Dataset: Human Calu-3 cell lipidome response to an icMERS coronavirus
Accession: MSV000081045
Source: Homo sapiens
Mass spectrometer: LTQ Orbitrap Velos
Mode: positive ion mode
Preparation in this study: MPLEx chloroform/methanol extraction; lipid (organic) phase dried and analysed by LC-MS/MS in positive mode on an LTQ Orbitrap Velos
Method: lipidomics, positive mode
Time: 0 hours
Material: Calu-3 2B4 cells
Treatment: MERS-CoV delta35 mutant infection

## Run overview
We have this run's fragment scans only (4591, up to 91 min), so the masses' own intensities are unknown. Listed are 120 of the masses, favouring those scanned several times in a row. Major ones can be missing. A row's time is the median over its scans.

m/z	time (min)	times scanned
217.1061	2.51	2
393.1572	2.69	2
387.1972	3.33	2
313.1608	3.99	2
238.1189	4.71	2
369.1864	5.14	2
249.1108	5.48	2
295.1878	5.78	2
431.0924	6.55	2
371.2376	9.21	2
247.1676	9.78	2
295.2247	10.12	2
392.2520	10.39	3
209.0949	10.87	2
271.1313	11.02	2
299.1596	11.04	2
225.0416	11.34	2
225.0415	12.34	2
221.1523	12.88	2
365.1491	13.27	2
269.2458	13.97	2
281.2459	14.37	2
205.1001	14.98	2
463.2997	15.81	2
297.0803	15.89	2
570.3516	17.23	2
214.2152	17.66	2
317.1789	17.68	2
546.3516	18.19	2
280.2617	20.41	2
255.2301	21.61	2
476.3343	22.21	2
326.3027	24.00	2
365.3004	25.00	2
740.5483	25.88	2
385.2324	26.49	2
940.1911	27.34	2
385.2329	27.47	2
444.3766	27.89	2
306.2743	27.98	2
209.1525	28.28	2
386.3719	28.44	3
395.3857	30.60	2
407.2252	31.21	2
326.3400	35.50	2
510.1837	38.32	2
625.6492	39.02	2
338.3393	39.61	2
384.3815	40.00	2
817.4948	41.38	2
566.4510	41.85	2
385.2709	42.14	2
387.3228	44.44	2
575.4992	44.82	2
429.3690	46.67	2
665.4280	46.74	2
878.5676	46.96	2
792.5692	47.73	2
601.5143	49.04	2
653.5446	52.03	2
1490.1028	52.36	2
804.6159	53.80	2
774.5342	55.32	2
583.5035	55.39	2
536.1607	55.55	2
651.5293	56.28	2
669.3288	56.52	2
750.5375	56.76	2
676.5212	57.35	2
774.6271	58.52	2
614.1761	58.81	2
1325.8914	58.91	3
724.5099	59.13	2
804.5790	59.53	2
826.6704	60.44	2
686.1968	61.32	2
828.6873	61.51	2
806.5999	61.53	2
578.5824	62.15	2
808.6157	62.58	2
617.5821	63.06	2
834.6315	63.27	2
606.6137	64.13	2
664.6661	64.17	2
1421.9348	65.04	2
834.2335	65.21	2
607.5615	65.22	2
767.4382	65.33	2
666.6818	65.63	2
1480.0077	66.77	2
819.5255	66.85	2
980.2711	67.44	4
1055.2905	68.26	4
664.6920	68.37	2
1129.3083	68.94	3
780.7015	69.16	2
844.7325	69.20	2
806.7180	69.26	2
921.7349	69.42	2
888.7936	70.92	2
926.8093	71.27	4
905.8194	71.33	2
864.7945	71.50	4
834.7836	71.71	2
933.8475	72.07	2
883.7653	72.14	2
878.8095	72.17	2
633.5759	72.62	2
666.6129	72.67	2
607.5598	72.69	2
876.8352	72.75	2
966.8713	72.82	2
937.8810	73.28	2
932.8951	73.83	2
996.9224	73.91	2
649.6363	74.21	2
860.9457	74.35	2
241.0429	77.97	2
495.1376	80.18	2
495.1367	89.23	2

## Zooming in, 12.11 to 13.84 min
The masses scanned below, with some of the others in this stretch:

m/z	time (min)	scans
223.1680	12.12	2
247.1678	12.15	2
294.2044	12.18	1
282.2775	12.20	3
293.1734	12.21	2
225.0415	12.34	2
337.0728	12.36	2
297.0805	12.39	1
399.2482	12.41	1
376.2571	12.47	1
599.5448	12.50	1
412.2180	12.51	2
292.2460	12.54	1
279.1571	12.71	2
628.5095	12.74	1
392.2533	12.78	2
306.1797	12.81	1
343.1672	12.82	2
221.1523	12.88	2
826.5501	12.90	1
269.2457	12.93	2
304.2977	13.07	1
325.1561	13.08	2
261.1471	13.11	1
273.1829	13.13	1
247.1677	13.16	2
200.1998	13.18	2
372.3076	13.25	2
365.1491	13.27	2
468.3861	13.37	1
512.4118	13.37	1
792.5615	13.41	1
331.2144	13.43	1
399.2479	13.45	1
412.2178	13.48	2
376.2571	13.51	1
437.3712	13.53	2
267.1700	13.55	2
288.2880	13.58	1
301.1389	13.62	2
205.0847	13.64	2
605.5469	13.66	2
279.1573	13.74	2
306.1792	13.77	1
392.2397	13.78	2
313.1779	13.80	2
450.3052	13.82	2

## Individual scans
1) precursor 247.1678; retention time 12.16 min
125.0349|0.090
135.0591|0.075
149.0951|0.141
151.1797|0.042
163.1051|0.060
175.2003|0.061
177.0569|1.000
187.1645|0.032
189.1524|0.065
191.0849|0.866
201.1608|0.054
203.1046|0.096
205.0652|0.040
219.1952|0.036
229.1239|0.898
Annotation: Composition C16H23O2+; not identified further. This scan alone may not settle the call. Much of the strong signal is not assigned to this ion.

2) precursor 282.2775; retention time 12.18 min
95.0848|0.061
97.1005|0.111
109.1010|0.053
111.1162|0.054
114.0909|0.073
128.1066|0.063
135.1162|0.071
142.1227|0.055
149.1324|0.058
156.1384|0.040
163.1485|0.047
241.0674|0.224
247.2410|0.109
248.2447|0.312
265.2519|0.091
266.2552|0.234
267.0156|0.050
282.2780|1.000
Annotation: Composition C18H36NO+; not identified further. Confidence 0.91.
Peak assignments: m/z 282.2780 C18H36NO+ precursor; m/z 265.2519 C18H33O+; m/z 247.2410 C18H31+; m/z 156.1384 C9H18NO+; m/z 149.1324 C11H17+; m/z 142.1227 C8H16NO+; m/z 135.1162 C10H15+; m/z 128.1066 C7H14NO+; m/z 114.0909 C6H12NO+; m/z 111.1162 C8H15+; m/z 109.1010 C8H13+; m/z 97.1005 C7H13+; m/z 95.0848 C7H11+

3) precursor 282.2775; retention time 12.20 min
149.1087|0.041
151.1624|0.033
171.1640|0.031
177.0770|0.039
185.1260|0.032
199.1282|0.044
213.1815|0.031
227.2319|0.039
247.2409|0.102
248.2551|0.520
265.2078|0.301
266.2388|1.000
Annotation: Composition C18H36NO+; not identified further. This scan alone may not settle the call. Much of the strong signal is not assigned to this ion.

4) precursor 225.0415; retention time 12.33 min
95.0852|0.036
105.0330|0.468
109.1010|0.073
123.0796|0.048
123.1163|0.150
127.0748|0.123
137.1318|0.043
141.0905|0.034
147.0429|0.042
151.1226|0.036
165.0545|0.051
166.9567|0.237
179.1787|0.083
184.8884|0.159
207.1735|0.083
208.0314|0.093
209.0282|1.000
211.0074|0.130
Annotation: Low-mass fragments fit 127.0748 C7H11O2+. No formula scored well. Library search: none.

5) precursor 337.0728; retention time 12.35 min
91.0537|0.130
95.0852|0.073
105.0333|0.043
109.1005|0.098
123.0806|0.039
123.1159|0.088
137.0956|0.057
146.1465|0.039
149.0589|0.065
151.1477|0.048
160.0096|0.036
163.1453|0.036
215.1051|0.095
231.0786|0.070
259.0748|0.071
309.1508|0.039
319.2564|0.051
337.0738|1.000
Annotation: Low-mass fragments fit 137.0956 C9H13O+, 123.1159 C9H15+, 123.0806 C8H11O+, 109.1005 C8H13+, 95.0852 C7H11+, 91.0537 C7H7+. Tentative formulas, best first: C18H19Cl2O2+ 0.27. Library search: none.

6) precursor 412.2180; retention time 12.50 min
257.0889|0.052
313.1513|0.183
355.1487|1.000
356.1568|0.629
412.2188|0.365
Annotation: Neutral losses: C4H8 to 356.1568. Tentative formulas, best first: C21H31N3NaO4+ 0.12. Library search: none.

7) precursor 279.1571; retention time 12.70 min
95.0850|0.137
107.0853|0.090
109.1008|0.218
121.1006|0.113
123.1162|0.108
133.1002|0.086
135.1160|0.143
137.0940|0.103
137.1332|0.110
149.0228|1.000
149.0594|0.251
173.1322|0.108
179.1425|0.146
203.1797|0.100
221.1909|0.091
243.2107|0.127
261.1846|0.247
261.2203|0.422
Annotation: C16H23O4+; most likely C16H22O4 as [M+H]+. No structure assigned. Confidence 0.89. Class: Benzene and substituted derivatives.
Structure candidates for C16H22O4 [M+H]+, most likely first: Dibutyl phthalate, CCCCOC(=O)c1ccccc1C(=O)OCCCC: 7%; Octyl hydrogen phthalate, CCCCCCCCOC(=O)c1ccccc1C(=O)O: 4%; none of these: 89%
Peak assignments: m/z 179.1425 C12H19O+; m/z 173.1322 C13H17+; m/z 149.0594 C9H9O2+; m/z 149.0228 C8H5O3+; m/z 135.1160 C10H15+; m/z 133.1002 C10H13+; m/z 123.1162 C9H15+; m/z 121.1006 C9H13+; m/z 109.1008 C8H13+; m/z 107.0853 C8H11+; m/z 95.0850 C7H11+

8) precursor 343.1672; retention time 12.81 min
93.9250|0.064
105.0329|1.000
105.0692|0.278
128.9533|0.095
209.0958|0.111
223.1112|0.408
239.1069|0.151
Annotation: C24H23O2+; most likely C24H22O2 as [M+H]+. No structure assigned. Confidence 0.71.
Structure candidates for C24H22O2 [M+H]+, most likely first: 1,3,6-triphenylhexane-1,6-dione, O=C(CCC(CC(=O)c1ccccc1)c1ccccc1)c1ccccc1: 9%; O=C(CC(C(=O)CCc1ccccc1)c1ccccc1)c1ccccc1 (in silico): 5%; none of these: 86%
Peak assignments: m/z 239.1069 C16H15O2+; m/z 223.1112 C16H15O+; m/z 209.0958 C15H13O+; m/z 105.0692 C8H9+; m/z 105.0329 C7H5O+

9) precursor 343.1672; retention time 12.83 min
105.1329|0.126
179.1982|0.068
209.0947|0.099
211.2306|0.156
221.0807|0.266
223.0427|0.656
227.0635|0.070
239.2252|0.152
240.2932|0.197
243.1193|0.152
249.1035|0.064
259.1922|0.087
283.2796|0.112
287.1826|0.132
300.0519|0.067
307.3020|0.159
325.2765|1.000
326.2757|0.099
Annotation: Ion formula probably C24H23O2+. This scan alone may not settle the call. Much of the strong signal is not assigned to this ion.

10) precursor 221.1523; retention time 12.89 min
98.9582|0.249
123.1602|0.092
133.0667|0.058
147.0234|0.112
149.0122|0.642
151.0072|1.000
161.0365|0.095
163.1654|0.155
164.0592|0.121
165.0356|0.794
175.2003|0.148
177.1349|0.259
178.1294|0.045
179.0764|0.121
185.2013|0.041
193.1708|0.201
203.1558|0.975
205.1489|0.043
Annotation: Composition C14H21O2+; not identified further. This scan alone may not settle the call. Much of the strong signal is not assigned to this ion.

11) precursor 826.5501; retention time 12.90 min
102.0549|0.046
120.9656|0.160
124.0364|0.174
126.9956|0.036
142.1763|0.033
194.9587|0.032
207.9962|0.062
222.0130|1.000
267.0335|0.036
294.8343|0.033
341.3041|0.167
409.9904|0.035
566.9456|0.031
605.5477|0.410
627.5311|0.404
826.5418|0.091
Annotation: Ion formula probably C43H82NNaO10P+. Confidence 0.66.
Structure candidates for C43H82NO10P [M+Na]+, most likely first: CCCCCCCCC=CCCCCCCCC(=O)OC(COC(=O)CCCCCCCCCCCCCCCCC)COP(=O)(O)OCCNCC(=O)O: 7%; PT(18:0/18:1(9Z)), CCCCCCCCC=CCCCCCCCC(=O)OC(COC(=O)CCCCCCCCCCCCCCCCC)COP(=O)(O)OC(C)C(N)C(=O)O: 6%; none of these: 87%
Peak assignments: m/z 341.3041 C21H41O3+; m/z 222.0130 C4H10NNaO6P+; m/z 124.0364 C4H7NNaO2+; m/z 102.0549 C4H8NO2+

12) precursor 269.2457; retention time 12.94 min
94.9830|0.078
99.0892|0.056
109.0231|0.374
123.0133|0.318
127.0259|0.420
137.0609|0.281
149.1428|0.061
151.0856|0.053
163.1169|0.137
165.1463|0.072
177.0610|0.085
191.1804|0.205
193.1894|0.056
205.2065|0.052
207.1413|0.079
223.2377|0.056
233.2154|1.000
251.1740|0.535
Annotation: Composition C17H33O2+; not identified further. This scan alone may not settle the call. Much of the strong signal is not assigned to this ion.

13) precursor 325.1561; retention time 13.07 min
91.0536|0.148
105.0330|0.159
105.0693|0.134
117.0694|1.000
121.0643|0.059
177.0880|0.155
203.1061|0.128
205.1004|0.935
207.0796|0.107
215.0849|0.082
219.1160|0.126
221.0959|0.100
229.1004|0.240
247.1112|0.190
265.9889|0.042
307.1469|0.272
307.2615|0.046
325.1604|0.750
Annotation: Neutral losses: H2O to 307.1469, C6H6 to 247.1112. Tentative formulas, best first: C24H21O+ 0.68; C16H25N2O3S+ 0.31. Under C24H21O+: fragment formulas: 307.1469 C24H19+, 247.1112 C18H15O+, 229.1004 C18H13+, 221.0959 C16H13O+, 219.1160 C17H15+, 215.0849 C17H11+, 207.0796 C15H11O+, 205.1004 C16H13+, 121.0643 C8H9O+, 117.0694 C9H9+, 105.0693 C8H9+, 105.0330 C7H5O+, 91.0536 C7H7+. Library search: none.

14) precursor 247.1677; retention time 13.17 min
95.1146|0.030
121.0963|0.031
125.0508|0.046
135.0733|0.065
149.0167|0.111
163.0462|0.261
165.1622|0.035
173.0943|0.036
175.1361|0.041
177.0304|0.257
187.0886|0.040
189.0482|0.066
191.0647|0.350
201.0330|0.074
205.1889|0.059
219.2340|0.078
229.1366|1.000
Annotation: Composition C16H23O2+; not identified further. This scan alone may not settle the call. Much of the strong signal is not assigned to this ion.

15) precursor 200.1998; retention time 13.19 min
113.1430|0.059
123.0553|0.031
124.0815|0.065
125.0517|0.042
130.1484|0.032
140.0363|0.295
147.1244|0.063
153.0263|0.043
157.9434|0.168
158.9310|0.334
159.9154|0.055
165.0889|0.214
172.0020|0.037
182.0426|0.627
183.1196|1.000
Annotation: Ion formula probably C12H26NO+. Much of the strong signal is not assigned to this ion.

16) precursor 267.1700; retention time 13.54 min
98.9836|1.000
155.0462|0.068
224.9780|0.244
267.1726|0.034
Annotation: Likely Tributyl phosphate, CCCCOP(=O)(OCCCC)OCCCC (C12H27O4P, [M+H]+). Confidence 0.87.
Structure candidates for C12H27O4P [M+H]+, most likely first: Tributyl phosphate, CCCCOP(=O)(OCCCC)OCCCC: 87%; none of these: 13%
Peak assignments: m/z 267.1726 C12H28O4P+ precursor; m/z 155.0462 C4H12O4P+; m/z 98.9836 H4O4P+

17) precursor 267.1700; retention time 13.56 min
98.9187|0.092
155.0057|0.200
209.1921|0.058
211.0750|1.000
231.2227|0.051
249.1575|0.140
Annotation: Ion formula probably C12H28O4P+. Much of the strong signal is not assigned to this ion.

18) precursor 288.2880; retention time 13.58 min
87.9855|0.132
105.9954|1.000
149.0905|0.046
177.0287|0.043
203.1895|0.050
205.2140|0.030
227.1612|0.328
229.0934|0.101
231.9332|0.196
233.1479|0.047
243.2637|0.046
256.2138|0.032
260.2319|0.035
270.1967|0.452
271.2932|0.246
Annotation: Ion formula probably C17H38NO2+. Much of the strong signal is not assigned to this ion.

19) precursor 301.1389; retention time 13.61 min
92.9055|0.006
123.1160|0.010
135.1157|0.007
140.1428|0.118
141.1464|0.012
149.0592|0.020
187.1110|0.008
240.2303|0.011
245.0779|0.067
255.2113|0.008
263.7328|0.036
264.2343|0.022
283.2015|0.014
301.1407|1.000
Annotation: Composition C16H22NaO4+; not identified further. This scan alone may not settle the call.

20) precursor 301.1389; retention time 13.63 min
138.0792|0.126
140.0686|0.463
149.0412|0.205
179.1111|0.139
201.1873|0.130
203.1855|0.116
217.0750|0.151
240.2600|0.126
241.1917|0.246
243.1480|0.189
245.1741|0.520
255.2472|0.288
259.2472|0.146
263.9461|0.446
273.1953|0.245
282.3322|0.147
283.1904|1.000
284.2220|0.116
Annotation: Composition C16H22NaO4+; not identified further. This scan alone may not settle the call. Much of the strong signal is not assigned to this ion.

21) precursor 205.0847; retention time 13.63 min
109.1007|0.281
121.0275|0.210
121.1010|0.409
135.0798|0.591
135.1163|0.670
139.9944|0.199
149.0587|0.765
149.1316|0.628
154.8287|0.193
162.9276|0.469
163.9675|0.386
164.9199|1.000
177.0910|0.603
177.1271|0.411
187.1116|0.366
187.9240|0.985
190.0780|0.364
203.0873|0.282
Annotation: Composition C12H13O3+; not identified further. This scan alone may not settle the call.

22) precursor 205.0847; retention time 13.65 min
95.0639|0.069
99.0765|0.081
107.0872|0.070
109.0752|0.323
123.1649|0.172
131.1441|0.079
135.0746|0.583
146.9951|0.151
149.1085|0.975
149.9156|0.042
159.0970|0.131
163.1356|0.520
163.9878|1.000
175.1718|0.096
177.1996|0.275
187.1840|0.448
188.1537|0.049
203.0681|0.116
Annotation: Composition C12H13O3+; not identified further. This scan alone may not settle the call. Much of the strong signal is not assigned to this ion.

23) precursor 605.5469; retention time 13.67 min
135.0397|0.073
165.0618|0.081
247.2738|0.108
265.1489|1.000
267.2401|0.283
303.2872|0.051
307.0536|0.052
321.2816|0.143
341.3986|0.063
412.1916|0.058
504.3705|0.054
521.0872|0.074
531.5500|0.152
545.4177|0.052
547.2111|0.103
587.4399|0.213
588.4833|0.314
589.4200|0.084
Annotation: Composition C39H73O4+; not identified further. This scan alone may not settle the call.

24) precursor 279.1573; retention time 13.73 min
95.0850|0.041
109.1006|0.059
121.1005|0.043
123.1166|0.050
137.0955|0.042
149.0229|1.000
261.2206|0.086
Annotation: C16H23O4+; most likely C16H22O4 as [M+H]+. No structure assigned. Confidence 0.95. Class: Benzene and substituted derivatives.
Peak assignments: m/z 149.0229 C8H5O3+; m/z 137.0955 C9H13O+; m/z 123.1166 C9H15+; m/z 121.1005 C9H13+; m/z 109.1006 C8H13+; m/z 95.0850 C7H11+

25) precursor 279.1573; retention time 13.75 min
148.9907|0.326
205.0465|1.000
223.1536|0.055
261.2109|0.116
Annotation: Composition C16H23O4+; not identified further. This scan alone may not settle the call. Much of the strong signal is not assigned to this ion.

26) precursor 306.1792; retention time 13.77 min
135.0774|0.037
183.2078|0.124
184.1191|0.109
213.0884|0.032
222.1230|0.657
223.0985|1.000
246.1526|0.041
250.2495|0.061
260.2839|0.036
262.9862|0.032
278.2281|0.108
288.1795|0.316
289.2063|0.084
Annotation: Ion formula probably C16H24N3O3+. This scan alone may not settle the call. Confidence 0.73.
Peak assignments: m/z 223.0985 C15H13NO+•; m/z 222.1230 C11H16N3O2+

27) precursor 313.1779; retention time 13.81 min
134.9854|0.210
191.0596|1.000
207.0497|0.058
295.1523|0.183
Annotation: Composition C20H25O3+; not identified further. This scan alone may not settle the call. Much of the strong signal is not assigned to this ion.

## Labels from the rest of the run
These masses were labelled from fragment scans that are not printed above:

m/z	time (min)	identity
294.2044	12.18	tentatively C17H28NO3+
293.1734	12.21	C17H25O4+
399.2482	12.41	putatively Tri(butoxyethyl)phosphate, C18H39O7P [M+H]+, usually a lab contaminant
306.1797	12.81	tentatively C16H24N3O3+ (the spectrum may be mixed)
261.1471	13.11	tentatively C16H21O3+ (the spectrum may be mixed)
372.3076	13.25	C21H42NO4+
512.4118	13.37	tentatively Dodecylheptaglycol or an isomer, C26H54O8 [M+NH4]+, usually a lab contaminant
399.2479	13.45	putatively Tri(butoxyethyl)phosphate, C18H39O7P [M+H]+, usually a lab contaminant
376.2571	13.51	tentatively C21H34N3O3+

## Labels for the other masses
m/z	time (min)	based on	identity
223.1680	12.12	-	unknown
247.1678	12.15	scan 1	probably C16H23O2+ (the spectrum may be mixed)
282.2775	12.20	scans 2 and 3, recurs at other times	C18H36NO+ (perhaps background, or a peak's tail)
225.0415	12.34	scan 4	unknown
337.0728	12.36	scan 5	unknown
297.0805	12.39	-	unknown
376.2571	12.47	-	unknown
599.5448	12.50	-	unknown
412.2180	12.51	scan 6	unknown
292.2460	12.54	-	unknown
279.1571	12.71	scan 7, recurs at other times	probably C16H22O4 [M+H]+ (perhaps background, or a peak's tail)
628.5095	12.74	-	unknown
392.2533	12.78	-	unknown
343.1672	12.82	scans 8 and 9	probably C24H22O2 [M+H]+
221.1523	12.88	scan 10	probably C14H21O2+ (the spectrum may be mixed)
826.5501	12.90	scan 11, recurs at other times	tentatively C43H82NNaO10P+ (perhaps background, or a peak's tail)
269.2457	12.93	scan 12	probably C17H33O2+ (the spectrum may be mixed)
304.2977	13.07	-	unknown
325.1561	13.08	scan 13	unknown
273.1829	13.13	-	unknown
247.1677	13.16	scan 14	probably C16H23O2+ (the spectrum may be mixed)
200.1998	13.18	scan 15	tentatively C12H26NO+ (the spectrum may be mixed)
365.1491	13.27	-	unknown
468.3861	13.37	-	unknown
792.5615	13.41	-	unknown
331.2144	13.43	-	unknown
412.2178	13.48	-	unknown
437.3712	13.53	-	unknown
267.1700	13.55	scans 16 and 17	likely Tributyl phosphate, C12H27O4P [M+H]+, usually a lab contaminant
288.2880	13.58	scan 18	tentatively C17H38NO2+ (the spectrum may be mixed)
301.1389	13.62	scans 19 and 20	probably C16H22NaO4+
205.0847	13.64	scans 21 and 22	probably C12H13O3+
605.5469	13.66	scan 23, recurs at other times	probably C39H73O4+ (perhaps background, or a peak's tail)
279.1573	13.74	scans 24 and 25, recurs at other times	probably C16H22O4 [M+H]+ (perhaps background, or a peak's tail)
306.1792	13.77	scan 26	tentatively C16H24N3O3+
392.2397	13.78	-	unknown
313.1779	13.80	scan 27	probably C20H25O3+ (the spectrum may be mixed)
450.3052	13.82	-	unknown